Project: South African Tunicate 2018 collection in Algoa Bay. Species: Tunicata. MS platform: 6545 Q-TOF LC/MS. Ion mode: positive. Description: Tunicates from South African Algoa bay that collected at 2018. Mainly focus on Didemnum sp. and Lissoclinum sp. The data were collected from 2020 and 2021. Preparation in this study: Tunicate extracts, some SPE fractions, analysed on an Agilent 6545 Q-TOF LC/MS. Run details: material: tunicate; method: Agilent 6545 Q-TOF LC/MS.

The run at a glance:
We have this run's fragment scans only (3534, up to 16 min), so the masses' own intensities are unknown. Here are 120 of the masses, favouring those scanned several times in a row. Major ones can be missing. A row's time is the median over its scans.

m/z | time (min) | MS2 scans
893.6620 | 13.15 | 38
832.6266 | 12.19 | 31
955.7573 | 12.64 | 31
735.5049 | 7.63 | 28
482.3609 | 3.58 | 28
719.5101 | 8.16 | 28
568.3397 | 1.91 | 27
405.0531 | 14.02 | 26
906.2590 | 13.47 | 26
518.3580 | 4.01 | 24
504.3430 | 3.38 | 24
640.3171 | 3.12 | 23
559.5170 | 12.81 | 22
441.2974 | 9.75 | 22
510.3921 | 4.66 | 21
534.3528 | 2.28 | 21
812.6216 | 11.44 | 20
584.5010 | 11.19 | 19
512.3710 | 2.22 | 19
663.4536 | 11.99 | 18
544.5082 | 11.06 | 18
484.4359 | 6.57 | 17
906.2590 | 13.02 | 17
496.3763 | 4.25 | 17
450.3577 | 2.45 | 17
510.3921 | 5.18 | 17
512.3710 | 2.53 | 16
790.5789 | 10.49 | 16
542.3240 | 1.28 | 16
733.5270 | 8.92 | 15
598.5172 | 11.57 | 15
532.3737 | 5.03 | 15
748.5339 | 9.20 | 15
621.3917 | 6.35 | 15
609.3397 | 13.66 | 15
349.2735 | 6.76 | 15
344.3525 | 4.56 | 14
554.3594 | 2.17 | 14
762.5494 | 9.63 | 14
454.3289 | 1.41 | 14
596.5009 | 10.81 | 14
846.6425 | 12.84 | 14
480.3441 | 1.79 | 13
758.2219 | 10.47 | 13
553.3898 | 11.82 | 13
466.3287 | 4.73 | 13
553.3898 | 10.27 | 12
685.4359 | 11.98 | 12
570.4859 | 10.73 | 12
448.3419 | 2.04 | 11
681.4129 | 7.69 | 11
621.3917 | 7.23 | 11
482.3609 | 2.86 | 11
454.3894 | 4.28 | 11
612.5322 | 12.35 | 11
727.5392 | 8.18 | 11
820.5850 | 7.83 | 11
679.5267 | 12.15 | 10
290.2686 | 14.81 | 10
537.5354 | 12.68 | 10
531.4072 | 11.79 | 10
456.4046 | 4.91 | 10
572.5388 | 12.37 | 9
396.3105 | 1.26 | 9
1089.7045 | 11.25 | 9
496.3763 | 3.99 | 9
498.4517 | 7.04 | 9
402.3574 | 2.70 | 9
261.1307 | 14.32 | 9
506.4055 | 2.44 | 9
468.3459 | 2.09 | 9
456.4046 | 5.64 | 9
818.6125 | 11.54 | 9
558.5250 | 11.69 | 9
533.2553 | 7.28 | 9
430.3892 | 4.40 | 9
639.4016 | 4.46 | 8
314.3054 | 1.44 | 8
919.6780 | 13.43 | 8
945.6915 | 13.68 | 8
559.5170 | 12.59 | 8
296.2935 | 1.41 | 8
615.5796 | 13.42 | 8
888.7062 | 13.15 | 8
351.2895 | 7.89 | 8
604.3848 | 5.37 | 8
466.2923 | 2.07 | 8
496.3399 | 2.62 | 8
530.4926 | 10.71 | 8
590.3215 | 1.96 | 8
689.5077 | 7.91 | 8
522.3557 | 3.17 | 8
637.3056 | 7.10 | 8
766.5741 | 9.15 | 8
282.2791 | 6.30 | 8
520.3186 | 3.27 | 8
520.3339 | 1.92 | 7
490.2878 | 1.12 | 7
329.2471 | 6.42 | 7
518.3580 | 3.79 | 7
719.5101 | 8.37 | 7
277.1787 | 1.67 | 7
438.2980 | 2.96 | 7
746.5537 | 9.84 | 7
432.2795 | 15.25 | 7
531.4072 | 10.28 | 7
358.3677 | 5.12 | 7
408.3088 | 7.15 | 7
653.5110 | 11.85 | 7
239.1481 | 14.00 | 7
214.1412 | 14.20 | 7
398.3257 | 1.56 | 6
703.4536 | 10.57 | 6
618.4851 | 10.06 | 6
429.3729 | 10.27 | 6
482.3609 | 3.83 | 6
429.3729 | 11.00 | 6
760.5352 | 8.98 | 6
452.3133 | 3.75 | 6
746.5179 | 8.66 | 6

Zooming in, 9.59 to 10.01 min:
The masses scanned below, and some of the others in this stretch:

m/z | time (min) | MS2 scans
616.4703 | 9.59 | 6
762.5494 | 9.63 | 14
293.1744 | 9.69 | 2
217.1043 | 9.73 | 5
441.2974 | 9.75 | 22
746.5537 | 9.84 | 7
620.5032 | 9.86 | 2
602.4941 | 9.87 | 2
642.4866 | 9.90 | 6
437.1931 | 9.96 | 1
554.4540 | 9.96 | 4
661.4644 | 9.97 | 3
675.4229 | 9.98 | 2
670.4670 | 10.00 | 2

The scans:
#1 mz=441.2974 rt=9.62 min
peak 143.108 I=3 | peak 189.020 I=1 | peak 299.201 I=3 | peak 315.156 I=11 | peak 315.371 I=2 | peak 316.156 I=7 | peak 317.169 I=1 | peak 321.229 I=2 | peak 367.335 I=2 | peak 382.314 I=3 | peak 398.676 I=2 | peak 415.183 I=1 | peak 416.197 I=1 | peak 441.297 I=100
Tentatively Diisononyl phthalate, CC(C)CCCCCCOC(=O)c1ccccc1C(=O)OCCCCCCC(C)C or a related isomer (C26H42O4, [M+Na]+).

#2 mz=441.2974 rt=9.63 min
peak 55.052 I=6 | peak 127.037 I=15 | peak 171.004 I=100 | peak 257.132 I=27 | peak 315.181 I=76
Ion formula C26H42NaO4+; adduct and structure open. This scan alone may not settle the call. Some main peaks are unassigned, so the spectrum may be mixed.

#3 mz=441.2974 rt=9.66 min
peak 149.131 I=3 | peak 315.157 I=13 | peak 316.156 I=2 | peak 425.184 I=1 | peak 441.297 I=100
Tentative composition C26H42NaO4+.
Peaks:
  315.157: C17H24NaO4+
  441.297: precursor
Chance of each structure for C26H42O4 [M+Na]+:
  Diisononyl phthalate, CC(C)CCCCCCOC(=O)c1ccccc1C(=O)OCCCCCCC(C)C (0.26)
  bis(2,5-dimethylheptyl) benzene-1,2-dicarboxylate, CCC(C)CCC(C)COC(=O)c1ccccc1C(=O)OCC(C)CCC(C)CC (0.05)
  something else (0.69)

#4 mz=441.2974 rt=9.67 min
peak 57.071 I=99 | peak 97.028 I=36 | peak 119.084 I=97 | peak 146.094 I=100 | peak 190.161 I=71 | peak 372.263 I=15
Ion formula C26H42NaO4+; adduct and structure open. Class: Benzene and substituted derivatives. This scan alone may not settle the call.
Peaks:
  97.028: C5H5O2+
Chance of each structure for C26H42O4 [M+Na]+:
  Diisononyl phthalate, CC(C)CCCCCCOC(=O)c1ccccc1C(=O)OCCCCCCC(C)C (0.38)
  bis(2-ethylheptyl) benzene-1,2-dicarboxylate, CCCCCC(CC)COC(=O)c1ccccc1C(=O)OCC(CC)CCCCC (0.06)
  Bis(3,5,5-trimethylhexyl) phthalate, CC(CCOC(=O)c1ccccc1C(=O)OCCC(C)CC(C)(C)C)CC(C)(C)C (0.05)
  something else (0.51)

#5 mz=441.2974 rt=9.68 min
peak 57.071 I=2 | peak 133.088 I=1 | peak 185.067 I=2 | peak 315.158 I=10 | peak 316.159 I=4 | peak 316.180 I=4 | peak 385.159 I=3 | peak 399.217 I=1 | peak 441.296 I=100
Tentative composition C26H42NaO4+.

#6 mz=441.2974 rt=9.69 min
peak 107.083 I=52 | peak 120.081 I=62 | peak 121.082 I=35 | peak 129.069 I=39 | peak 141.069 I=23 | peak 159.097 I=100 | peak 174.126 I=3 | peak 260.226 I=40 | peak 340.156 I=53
By mass alone: 141.069 C11H9+, 129.069 C10H9+. No confident formula. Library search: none.

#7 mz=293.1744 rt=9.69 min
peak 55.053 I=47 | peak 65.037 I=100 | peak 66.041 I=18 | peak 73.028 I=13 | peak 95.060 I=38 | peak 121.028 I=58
Ion formula C17H25O4+; adduct and structure open. This scan alone may not settle the call.

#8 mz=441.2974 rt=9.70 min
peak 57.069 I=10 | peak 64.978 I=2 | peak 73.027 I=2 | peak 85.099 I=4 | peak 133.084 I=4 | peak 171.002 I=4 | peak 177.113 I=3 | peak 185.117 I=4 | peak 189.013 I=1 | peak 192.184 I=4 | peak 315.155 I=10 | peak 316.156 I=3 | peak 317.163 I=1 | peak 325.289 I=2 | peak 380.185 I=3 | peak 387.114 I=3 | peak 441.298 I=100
Tentatively Bis(3,5,5-trimethylhexyl) phthalate, CC(CCOC(=O)c1ccccc1C(=O)OCCC(C)CC(C)(C)C)CC(C)(C)C or a related isomer (C26H42O4, [M+Na]+).
Peaks:
  57.069: C4H9+
  73.027: C3H5O2+
  185.117: C10H17O3+
  315.155: C17H24NaO4+
  325.289: C24H37+
  441.298: precursor

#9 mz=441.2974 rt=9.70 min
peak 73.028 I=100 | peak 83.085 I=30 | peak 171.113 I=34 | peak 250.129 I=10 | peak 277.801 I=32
Tentative composition C26H42NaO4+. This scan alone may not settle the call.
Peaks:
  73.028: C3H5O2+
  83.085: C6H11+
Chance of each structure for C26H42O4 [M+Na]+:
  Diisononyl phthalate, CC(C)CCCCCCOC(=O)c1ccccc1C(=O)OCCCCCCC(C)C (0.24)
  CCCCC(CC)CCOC(=O)c1ccccc1C(=O)OCC(C)CCC(C)CC (0.06)
  Bis(3,5,5-trimethylhexyl) phthalate, CC(CCOC(=O)c1ccccc1C(=O)OCCC(C)CC(C)(C)C)CC(C)(C)C (0.06)
  bis(2-ethylheptyl) benzene-1,2-dicarboxylate, CCCCCC(CC)COC(=O)c1ccccc1C(=O)OCC(CC)CCCCC (0.03)
  bis(4-methyloctyl) benzene-1,2-dicarboxylate, CCCCC(C)CCCOC(=O)c1ccccc1C(=O)OCCCC(C)CCCC (0.03)
  something else (0.58)

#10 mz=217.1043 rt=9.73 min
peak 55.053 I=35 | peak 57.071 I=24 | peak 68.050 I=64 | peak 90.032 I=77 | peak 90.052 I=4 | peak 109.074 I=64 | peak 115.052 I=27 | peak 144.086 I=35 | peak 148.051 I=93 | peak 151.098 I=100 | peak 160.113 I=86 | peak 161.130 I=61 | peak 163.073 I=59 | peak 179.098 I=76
Losses from the precursor: 3 H2O to 163.073. By mass alone: 68.050 C4H6N+. No confident formula. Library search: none.

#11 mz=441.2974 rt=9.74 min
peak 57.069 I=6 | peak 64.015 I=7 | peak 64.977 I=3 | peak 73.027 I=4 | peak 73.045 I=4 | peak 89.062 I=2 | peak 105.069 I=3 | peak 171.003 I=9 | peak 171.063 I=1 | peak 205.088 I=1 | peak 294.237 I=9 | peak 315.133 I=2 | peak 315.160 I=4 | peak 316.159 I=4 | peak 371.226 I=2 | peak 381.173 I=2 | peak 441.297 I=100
C26H42NaO4+; most likely C26H42O4 as [M+Na]+. No structure assigned.

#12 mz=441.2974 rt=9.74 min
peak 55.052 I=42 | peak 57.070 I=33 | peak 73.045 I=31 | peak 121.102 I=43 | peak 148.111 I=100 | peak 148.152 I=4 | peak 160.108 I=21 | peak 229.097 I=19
Tentative composition C26H42NaO4+. This scan alone may not settle the call.

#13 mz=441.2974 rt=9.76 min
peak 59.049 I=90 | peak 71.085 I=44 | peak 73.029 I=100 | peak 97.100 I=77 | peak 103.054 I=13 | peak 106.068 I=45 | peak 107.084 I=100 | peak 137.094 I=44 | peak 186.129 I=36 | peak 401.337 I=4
Tentative composition C26H42NaO4+. This scan alone may not settle the call.
Peaks:
  59.049: C3H7O+
  71.085: C5H11+
  73.029: C3H5O2+
  97.100: C7H13+
  103.054: C8H7+
  137.094: C7H14NaO+

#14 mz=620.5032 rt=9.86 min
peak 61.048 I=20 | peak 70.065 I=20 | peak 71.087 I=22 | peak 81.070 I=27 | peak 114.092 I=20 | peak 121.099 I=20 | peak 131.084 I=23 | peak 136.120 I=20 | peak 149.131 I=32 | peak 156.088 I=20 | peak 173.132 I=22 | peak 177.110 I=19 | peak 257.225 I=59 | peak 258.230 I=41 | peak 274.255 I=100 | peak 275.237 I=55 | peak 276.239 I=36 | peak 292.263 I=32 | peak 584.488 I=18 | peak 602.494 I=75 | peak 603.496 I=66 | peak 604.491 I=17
Tentative composition C41H66NO3+.

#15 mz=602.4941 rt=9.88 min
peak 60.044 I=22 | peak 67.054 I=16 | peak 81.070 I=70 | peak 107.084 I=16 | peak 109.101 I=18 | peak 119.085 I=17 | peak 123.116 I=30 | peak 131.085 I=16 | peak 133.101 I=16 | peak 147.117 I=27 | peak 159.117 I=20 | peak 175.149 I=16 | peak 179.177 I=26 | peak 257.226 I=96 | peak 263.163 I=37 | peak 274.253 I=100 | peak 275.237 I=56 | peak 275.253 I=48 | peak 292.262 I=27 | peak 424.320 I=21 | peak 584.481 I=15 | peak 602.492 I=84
Tentative composition C41H64NO2+.
Peaks:
  60.044: C2H6NO+
  67.054: C5H7+
  81.070: C6H9+
  109.101: C8H13+
  119.085: C9H11+
  123.116: C9H15+
  131.085: C10H11+
  133.101: C10H13+
  147.117: C11H15+
  159.117: C12H15+
  257.226: C19H29+
  274.253: C19H32N+
  275.237: C19H31O+
  292.262: C19H34NO+
  424.320: C28H42NO2+
  584.481: C41H62NO+
  602.492: precursor

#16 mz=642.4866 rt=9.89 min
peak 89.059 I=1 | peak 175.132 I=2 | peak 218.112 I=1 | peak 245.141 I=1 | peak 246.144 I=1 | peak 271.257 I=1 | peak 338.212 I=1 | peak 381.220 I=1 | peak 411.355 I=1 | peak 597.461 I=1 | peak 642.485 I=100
Losses from the precursor: CH3NO to 597.461. By mass alone: 89.059 C4H9O2+. Possible markers: 89.059 (polyethylene glycol unit). No confident formula. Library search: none.

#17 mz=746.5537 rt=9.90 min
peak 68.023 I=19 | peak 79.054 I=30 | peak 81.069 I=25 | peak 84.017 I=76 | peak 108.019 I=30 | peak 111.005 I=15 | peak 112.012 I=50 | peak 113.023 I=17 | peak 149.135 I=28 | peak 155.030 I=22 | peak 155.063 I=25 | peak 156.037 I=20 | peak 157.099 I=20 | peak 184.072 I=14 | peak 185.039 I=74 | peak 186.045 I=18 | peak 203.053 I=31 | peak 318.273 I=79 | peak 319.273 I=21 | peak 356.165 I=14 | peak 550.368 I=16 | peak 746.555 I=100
Tentative composition C42H77NNaO8+. This scan alone may not settle the call.
Peaks:
  79.054: C6H7+
  81.069: C6H9+
  111.005: C3H4NaO3+
  113.023: C5H5O3+
  203.053: C8H11O6+
  550.368: C29H53NNaO7+
  746.555: precursor

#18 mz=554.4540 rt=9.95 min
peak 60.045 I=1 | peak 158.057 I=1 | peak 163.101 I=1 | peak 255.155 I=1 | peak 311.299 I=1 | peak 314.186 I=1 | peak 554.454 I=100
Tentative composition C34H61NNaO3+. Another ion of the same compound would help confirm this.

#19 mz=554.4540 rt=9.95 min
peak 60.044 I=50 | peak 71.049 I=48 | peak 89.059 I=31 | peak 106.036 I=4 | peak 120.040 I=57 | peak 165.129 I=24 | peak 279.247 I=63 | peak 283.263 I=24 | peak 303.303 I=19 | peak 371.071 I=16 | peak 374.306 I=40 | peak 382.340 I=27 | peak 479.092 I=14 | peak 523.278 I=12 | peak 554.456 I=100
Tentative composition C34H61NNaO3+. Another ion of the same compound would help confirm this.

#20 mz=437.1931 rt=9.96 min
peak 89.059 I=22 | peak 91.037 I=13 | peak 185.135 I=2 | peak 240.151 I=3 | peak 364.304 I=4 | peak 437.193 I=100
Ion formula C24H30NaO6+; adduct and structure open. This scan alone may not settle the call.
Peaks:
  240.151: C17H20O+•
  437.193: precursor

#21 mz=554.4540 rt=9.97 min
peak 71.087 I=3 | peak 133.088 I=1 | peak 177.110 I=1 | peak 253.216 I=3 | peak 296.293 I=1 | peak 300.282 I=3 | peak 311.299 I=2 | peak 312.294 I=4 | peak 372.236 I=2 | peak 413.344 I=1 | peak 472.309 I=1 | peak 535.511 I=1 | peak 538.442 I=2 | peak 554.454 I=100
Tentative composition C34H61NNaO3+. Another ion of the same compound would help confirm this.

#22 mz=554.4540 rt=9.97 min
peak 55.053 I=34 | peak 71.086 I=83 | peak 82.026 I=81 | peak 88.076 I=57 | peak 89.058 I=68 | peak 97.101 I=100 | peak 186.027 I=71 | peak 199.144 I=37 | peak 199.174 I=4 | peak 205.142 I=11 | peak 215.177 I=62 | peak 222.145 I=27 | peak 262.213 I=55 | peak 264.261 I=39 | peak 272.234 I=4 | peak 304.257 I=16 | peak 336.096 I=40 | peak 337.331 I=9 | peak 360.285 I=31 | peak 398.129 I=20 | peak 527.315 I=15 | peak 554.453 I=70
Tentative composition C34H61NNaO3+. Another ion of the same compound would help confirm this.
Peaks:
  71.086: C5H11+
  82.026: C2H5NNaO+
  88.076: C4H10NO+
  97.101: C7H13+
  222.145: C11H21NNaO2+
  262.213: C15H29NNaO+
  360.285: C21H39NNaO2+
  554.453: precursor

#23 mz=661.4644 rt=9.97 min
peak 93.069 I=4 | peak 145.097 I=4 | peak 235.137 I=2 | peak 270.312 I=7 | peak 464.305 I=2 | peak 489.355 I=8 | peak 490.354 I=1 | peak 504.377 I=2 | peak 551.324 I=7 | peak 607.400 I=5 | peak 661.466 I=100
Tentative composition C37H66NaO8+.

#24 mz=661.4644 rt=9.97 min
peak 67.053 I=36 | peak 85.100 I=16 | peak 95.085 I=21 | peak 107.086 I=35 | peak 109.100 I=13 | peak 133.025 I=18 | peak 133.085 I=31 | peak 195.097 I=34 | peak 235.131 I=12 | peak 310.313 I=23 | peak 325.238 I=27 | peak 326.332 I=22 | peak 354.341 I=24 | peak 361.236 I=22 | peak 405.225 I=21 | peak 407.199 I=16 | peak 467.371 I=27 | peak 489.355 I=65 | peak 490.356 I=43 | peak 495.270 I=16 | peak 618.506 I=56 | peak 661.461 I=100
Tentative composition C37H66NaO8+.

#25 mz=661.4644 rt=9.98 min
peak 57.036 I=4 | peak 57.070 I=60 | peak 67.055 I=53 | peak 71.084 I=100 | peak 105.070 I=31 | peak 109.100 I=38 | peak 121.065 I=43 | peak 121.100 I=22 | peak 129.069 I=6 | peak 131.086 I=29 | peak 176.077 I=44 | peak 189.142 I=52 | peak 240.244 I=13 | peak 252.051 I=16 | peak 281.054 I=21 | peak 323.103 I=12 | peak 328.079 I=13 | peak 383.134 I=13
Tentative composition C37H66NaO8+. This scan alone may not settle the call.
Peaks:
  57.070: C4H9+
  67.055: C5H7+
  71.084: C5H11+
  105.070: C8H9+
  121.065: C8H9O+
  129.069: C10H9+
  131.086: C10H11+

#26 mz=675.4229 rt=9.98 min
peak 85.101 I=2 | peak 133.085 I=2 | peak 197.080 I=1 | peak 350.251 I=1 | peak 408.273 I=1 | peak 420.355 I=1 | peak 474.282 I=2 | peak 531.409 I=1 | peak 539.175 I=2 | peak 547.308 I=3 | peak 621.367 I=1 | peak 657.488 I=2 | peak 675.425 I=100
Tentative composition C40H60NaO7+. Another ion of the same compound would help confirm this.

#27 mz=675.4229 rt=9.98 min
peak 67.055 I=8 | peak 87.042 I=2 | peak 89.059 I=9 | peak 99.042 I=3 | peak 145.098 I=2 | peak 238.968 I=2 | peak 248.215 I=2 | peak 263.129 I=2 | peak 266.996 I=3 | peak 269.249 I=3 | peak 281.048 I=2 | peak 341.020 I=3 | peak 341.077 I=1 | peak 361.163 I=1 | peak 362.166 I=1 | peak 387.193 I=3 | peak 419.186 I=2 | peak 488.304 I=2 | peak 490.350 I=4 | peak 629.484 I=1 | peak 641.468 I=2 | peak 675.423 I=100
Tentative composition C40H60NaO7+. Another ion of the same compound would help confirm this.

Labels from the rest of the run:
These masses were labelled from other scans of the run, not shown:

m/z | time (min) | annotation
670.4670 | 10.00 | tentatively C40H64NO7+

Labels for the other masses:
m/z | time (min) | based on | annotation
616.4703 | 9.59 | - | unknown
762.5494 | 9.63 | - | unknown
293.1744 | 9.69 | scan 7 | probably C17H25O4+
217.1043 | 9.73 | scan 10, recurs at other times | unknown (perhaps background, or a peak's tail)
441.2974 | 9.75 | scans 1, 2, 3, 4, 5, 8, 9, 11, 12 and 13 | tentatively Diisononyl phthalate or an isomer, C26H42O4 [M+Na]+, usually a lab contaminant
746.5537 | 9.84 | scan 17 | tentatively C42H77NNaO8+
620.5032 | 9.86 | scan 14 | tentatively C41H66NO3+
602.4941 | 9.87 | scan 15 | tentatively C41H64NO2+
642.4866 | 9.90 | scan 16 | unknown
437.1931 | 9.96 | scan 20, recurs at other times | probably C24H30NaO6+ (perhaps background, or a peak's tail)
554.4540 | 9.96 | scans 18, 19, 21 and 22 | tentatively C34H61NNaO3+
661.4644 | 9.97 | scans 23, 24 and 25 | tentatively C37H66NaO8+
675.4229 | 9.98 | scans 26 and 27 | tentatively C40H60NaO7+